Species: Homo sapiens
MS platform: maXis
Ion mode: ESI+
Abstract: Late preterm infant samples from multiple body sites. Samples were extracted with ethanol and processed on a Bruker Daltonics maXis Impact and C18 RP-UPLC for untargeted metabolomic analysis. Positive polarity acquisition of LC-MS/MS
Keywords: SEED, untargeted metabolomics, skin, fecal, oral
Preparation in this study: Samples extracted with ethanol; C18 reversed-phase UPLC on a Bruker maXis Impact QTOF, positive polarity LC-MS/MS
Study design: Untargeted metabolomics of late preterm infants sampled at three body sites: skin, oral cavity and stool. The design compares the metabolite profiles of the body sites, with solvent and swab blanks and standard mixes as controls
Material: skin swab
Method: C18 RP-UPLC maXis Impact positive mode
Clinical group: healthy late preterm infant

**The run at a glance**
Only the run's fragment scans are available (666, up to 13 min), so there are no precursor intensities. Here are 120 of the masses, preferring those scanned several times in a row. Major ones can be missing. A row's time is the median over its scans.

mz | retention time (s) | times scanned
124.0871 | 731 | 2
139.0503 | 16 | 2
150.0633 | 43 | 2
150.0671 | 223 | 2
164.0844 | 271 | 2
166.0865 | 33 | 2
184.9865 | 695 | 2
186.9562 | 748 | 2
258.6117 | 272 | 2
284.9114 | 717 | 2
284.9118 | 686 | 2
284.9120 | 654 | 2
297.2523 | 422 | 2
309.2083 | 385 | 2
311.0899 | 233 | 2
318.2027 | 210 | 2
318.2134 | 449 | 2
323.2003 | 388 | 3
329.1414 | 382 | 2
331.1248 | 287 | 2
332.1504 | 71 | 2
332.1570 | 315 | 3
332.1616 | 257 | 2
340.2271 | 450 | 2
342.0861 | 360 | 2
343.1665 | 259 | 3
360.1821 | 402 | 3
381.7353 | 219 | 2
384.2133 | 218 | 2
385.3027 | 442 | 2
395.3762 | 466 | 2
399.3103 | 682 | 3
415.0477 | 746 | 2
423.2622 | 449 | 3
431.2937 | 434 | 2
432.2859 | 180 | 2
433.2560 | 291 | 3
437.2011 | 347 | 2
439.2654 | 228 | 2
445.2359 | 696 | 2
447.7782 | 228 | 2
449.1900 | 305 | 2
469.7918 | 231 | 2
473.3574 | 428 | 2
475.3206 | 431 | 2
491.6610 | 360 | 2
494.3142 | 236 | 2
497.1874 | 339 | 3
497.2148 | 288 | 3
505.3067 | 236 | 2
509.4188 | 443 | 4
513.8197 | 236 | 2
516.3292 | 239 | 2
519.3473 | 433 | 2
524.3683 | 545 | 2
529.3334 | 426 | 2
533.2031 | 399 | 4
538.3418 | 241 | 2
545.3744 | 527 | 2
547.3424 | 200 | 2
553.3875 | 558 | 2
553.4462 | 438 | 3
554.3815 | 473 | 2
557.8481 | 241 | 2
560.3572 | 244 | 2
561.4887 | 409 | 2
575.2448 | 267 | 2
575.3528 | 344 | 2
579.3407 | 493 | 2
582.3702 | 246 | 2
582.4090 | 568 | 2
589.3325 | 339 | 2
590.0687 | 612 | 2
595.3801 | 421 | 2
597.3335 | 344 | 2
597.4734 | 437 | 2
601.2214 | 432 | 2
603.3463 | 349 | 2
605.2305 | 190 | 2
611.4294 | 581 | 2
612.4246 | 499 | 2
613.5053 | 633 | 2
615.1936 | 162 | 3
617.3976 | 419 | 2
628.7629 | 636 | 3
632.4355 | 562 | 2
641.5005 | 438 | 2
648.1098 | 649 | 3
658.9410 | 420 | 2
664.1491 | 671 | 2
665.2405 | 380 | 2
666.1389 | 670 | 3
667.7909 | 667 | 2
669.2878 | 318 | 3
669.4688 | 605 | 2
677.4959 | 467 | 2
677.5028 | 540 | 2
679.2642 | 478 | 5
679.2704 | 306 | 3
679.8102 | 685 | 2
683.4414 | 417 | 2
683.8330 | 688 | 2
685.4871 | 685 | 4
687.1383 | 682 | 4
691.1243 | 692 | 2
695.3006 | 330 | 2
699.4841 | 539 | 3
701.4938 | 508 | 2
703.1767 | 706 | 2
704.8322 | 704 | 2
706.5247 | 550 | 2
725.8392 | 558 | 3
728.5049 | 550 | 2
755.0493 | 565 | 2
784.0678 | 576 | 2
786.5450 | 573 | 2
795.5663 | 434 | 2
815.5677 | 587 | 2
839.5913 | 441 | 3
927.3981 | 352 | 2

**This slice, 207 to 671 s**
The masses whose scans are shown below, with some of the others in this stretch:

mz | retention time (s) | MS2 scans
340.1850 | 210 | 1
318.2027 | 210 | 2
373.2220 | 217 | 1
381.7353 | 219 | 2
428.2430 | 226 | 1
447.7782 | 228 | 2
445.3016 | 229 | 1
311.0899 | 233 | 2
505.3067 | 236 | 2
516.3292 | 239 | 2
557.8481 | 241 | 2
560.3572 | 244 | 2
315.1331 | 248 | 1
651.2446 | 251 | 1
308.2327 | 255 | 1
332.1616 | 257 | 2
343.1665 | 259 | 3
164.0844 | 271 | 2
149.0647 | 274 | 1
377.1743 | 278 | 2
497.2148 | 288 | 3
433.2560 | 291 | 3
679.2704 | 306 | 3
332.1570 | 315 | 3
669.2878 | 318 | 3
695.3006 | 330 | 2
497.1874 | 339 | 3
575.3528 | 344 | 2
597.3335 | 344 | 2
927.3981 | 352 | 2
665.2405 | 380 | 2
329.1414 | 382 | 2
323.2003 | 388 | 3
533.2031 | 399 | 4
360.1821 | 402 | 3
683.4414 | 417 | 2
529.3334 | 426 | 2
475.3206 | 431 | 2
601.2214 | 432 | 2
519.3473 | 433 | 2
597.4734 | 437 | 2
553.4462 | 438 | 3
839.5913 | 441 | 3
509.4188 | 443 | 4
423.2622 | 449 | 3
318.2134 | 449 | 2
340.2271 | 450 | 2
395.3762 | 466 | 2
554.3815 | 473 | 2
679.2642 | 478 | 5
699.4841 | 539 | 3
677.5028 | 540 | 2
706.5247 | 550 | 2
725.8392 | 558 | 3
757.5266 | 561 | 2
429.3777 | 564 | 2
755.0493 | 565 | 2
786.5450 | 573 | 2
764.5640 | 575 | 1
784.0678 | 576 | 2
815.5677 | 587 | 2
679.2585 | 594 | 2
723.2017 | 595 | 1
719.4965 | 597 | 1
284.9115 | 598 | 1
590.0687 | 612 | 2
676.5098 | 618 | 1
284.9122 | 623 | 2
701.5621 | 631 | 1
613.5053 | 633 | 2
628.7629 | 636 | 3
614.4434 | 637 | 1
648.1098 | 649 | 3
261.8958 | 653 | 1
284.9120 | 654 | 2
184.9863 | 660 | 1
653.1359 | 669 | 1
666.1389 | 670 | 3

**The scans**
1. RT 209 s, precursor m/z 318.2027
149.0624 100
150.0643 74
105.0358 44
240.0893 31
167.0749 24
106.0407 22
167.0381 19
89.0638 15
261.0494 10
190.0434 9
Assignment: The ion is C19H28NO3+. A better scan would help confirm this. Much of the strong signal is not assigned to this ion.

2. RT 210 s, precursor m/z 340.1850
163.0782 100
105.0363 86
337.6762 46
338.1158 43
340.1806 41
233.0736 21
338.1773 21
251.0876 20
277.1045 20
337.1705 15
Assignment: The ion is C19H27NNaO3+. This ion alone may not settle the call. Much of the strong signal is not assigned to this ion.

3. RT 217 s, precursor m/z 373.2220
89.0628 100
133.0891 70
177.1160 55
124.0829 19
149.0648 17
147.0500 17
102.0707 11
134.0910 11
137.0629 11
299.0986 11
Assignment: The ion is C19H33O7+. A better scan would help confirm this. Much of the strong signal is not assigned to this ion.

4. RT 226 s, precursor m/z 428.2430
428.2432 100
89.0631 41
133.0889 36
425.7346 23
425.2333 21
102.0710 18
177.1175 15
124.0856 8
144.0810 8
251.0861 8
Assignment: Best ion formula, uncertain: C23H35NNaO5+. This ion alone may not settle the call.

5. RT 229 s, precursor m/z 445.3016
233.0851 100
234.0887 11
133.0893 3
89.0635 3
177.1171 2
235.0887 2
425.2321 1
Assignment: Best ion formula, uncertain: C21H41N4O6+. A better scan would help confirm this.

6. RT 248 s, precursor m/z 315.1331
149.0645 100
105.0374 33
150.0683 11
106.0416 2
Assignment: Best ion formula, uncertain: C16H24ClO4+. This ion alone may not settle the call. Much of the strong signal is not assigned to this ion.

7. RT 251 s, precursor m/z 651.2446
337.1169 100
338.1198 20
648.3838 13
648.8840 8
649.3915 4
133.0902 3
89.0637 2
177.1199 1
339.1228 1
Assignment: Best ion formula, uncertain: C32H46Cl2NaO8+. This ion alone may not settle the call.

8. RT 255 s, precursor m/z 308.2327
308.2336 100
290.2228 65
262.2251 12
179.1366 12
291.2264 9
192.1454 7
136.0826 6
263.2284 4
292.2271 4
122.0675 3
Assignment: Formula candidates: C17H30N3O2+ 0.56. If right, neutral C17H29N3O2, [M+H]+. Under C17H30N3O2+: assigned ions: 290.2228 C17H28N3O+, 262.2251 C16H28N3+. Losses from the precursor: H2O to 290.2228, CH2O2 to 262.2251.

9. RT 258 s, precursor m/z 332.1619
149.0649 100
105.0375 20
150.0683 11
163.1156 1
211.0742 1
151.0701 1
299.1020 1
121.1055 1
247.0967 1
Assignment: Best ion formula, uncertain: C17H22N3O4+. This ion alone may not settle the call. Much of the strong signal is not assigned to this ion.

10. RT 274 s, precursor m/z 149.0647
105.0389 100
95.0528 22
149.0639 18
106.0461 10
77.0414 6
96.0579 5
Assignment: Formula candidates: C6H13O2S+ 0.11.

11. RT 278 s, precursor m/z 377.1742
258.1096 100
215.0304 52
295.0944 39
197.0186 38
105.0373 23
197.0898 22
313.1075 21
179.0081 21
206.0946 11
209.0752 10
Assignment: Formula candidates: C16H29N2O6S+ 0.11.

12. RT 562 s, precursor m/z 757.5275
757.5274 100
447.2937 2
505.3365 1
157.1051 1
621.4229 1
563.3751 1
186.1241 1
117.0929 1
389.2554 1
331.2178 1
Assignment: Best ion formula, uncertain: C42H75N2NaO6P+. This ion alone may not settle the call.
Assigned peaks:
  m/z 757.5274 C42H75N2NaO6P+ precursor
  m/z 186.1241 C11H17NNa+
  m/z 117.0929 C6H13O2+

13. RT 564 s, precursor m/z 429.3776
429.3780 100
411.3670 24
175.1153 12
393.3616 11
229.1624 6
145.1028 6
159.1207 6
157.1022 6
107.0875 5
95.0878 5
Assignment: Best ion formula, uncertain: C29H49O2+.
Assigned peaks:
  m/z 429.3780 C29H49O2+ precursor
  m/z 411.3670 C29H47O+ (loss of H2O)
  m/z 157.1022 C12H13+
  m/z 145.1028 C11H13+
  m/z 107.0875 C8H11+

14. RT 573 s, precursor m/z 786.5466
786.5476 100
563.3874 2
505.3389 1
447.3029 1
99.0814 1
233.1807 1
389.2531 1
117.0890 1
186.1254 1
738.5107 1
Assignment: A weak lead: PC O-36:6, C44H78NO7P, [M+Na]+. This ion alone may not settle the call.
Assigned peaks:
  m/z 786.5476 C44H78NNaO7P+ precursor
  m/z 186.1254 C11H17NNa+
  m/z 99.0814 C6H11O+

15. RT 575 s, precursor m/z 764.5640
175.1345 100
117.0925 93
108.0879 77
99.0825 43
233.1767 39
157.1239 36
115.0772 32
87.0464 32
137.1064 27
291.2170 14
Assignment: Comes out with scan 14, and the two masses fit one molecule, C44H78NO7P, as [M+Na]+ there and [M+H]+ here. A weak lead: PC O-36:6, C44H78NO7P, [M+H]+. A better scan would help confirm this.
Assigned peaks:
  m/z 233.1767 C12H25O4+
  m/z 175.1345 C9H19O3+
  m/z 157.1239 C9H17O2+
  m/z 117.0925 C6H13O2+
  m/z 115.0772 C6H11O2+
  m/z 99.0825 C6H11O+

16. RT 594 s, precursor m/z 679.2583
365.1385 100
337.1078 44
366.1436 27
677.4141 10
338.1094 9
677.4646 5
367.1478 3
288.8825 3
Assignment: Formula candidates: C33H43O15+ 0.25; C31H44NaO15+ 0.11.

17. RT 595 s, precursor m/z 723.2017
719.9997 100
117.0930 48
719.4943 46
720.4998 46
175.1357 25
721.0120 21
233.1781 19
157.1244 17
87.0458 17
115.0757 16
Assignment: Small ions: 157.1244 C9H17O2+, 117.0930 C6H13O2+, 87.0458 C4H7O2+.

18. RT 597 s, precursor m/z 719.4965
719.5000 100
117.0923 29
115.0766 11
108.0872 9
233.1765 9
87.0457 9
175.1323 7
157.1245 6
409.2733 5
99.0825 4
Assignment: Small ions: 99.0825 C6H11O+, 87.0457 C4H7O2+.

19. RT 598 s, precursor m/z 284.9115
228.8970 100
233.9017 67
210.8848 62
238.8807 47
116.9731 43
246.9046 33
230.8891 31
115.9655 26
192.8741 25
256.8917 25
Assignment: Reads as inorganic or metal-containing ion.

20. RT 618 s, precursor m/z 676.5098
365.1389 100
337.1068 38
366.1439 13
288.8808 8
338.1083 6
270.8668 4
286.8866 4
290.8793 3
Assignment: Formula candidates: C47H66NO2+ 0.12.

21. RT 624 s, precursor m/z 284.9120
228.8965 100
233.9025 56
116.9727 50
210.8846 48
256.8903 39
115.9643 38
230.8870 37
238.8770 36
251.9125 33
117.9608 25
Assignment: Reads as inorganic or metal-containing ion.

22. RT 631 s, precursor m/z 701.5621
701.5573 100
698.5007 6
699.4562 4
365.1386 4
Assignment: Best ion formula, uncertain: C38H78NaO9+. This ion alone may not settle the call.

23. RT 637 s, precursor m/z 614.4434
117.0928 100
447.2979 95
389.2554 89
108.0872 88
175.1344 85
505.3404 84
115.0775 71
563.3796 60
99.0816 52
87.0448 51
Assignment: Small ions: 117.0928 C6H13O2+, 87.0448 C4H7O2+.

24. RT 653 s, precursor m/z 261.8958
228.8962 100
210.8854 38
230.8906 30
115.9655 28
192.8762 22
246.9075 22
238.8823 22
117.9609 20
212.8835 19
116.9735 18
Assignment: Reads as inorganic or metal-containing ion.

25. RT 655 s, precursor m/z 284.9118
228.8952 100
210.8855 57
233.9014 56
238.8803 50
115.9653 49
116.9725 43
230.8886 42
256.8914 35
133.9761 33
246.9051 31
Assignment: Reads as inorganic or metal-containing ion.

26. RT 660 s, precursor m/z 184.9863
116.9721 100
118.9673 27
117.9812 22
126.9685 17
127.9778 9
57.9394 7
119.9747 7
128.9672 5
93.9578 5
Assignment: Reads as inorganic or metal-containing ion.

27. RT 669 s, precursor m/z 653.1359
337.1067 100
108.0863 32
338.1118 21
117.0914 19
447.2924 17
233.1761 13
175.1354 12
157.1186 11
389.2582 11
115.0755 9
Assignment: Unassigned.

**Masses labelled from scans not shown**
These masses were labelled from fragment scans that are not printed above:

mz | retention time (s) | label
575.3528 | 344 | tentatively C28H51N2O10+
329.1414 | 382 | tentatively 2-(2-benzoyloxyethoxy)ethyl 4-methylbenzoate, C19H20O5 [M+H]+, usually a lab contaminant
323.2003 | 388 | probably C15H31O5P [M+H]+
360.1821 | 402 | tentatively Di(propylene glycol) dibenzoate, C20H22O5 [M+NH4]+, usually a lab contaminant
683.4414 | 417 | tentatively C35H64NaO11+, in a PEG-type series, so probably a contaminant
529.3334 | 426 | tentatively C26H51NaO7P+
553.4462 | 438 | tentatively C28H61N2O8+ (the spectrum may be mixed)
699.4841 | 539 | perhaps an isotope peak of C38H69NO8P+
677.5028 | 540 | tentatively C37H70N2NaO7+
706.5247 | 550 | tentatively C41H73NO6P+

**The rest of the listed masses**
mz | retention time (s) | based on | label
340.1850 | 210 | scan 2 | probably C19H27NNaO3+ (the spectrum may be mixed), in a PEG-type series, so probably a contaminant
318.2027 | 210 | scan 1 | probably C19H28NO3+ (the spectrum may be mixed)
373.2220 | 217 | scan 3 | probably C19H33O7+ (the spectrum may be mixed), in a PEG-type series, so probably a contaminant
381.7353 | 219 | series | likely a PEG-type polymer or detergent, one of a series 44.026 Da apart in neutral mass
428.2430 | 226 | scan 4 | tentatively C23H35NNaO5+, in a PEG-type series, so probably a contaminant
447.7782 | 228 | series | likely a PEG-type polymer or detergent, one of a series 44.026 Da apart in neutral mass
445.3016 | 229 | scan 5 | tentatively C21H41N4O6+
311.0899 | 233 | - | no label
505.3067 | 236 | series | likely a PEG-type polymer or detergent, one of a series 44.026 Da apart in neutral mass
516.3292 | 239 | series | likely a PEG-type polymer or detergent, one of a series 44.026 Da apart in neutral mass
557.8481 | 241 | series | likely a PEG-type polymer or detergent, one of a series 44.026 Da apart in neutral mass
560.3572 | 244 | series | likely a PEG-type polymer or detergent, one of a series 44.026 Da apart in neutral mass
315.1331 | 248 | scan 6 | tentatively C16H24ClO4+ (the spectrum may be mixed)
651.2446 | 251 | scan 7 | tentatively C32H46Cl2NaO8+
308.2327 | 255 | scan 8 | no label
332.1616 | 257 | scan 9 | tentatively C17H22N3O4+ (the spectrum may be mixed)
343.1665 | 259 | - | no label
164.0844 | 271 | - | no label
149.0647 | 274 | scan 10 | no label
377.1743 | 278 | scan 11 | no label
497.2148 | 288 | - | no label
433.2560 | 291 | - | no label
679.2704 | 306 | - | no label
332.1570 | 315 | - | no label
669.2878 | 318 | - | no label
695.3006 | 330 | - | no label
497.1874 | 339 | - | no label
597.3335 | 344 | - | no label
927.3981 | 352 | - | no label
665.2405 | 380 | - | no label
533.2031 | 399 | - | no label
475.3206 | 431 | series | likely a PEG-type polymer or detergent, one of a series 44.026 Da apart in neutral mass
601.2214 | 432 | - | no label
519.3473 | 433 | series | likely a PEG-type polymer or detergent, one of a series 44.026 Da apart in neutral mass
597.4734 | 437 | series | likely a PEG-type polymer or detergent, one of a series 44.026 Da apart in neutral mass
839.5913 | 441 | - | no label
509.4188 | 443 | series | likely a PEG-type polymer or detergent, one of a series 44.026 Da apart in neutral mass
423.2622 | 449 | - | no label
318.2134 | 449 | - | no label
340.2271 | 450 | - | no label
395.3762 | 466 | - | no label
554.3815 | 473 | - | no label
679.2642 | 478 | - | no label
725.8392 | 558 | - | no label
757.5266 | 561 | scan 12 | tentatively C42H75N2NaO6P+
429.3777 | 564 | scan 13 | tentatively C29H49O2+
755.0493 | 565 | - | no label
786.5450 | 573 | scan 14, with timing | probably [M+Na]+ of the molecule that gives 764.5640 (tentatively PC O-36:6)
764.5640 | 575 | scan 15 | tentatively PC O-36:6, C44H78NO7P [M+H]+
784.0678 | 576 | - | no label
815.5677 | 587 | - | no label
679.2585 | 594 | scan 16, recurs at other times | no label (perhaps background, or a peak's tail)
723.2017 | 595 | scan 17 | no label
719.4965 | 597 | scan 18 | no label
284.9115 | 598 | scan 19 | probably an inorganic or metal-containing ion
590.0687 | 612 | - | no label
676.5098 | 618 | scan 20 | no label
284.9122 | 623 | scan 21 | probably an inorganic or metal-containing ion
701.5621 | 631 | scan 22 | tentatively C38H78NaO9+
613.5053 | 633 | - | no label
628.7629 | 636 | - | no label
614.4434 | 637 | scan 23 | no label
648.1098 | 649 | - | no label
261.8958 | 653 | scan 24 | probably an inorganic or metal-containing ion
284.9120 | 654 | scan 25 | probably an inorganic or metal-containing ion
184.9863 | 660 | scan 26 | probably an inorganic or metal-containing ion
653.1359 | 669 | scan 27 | no label
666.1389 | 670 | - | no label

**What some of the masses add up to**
- At 575 s, 2 masses probably come from one molecule, tentatively PC O-36:6 (C44H78NO7P): 764.5640 [M+H]+ and 786.5450 [M+Na]+.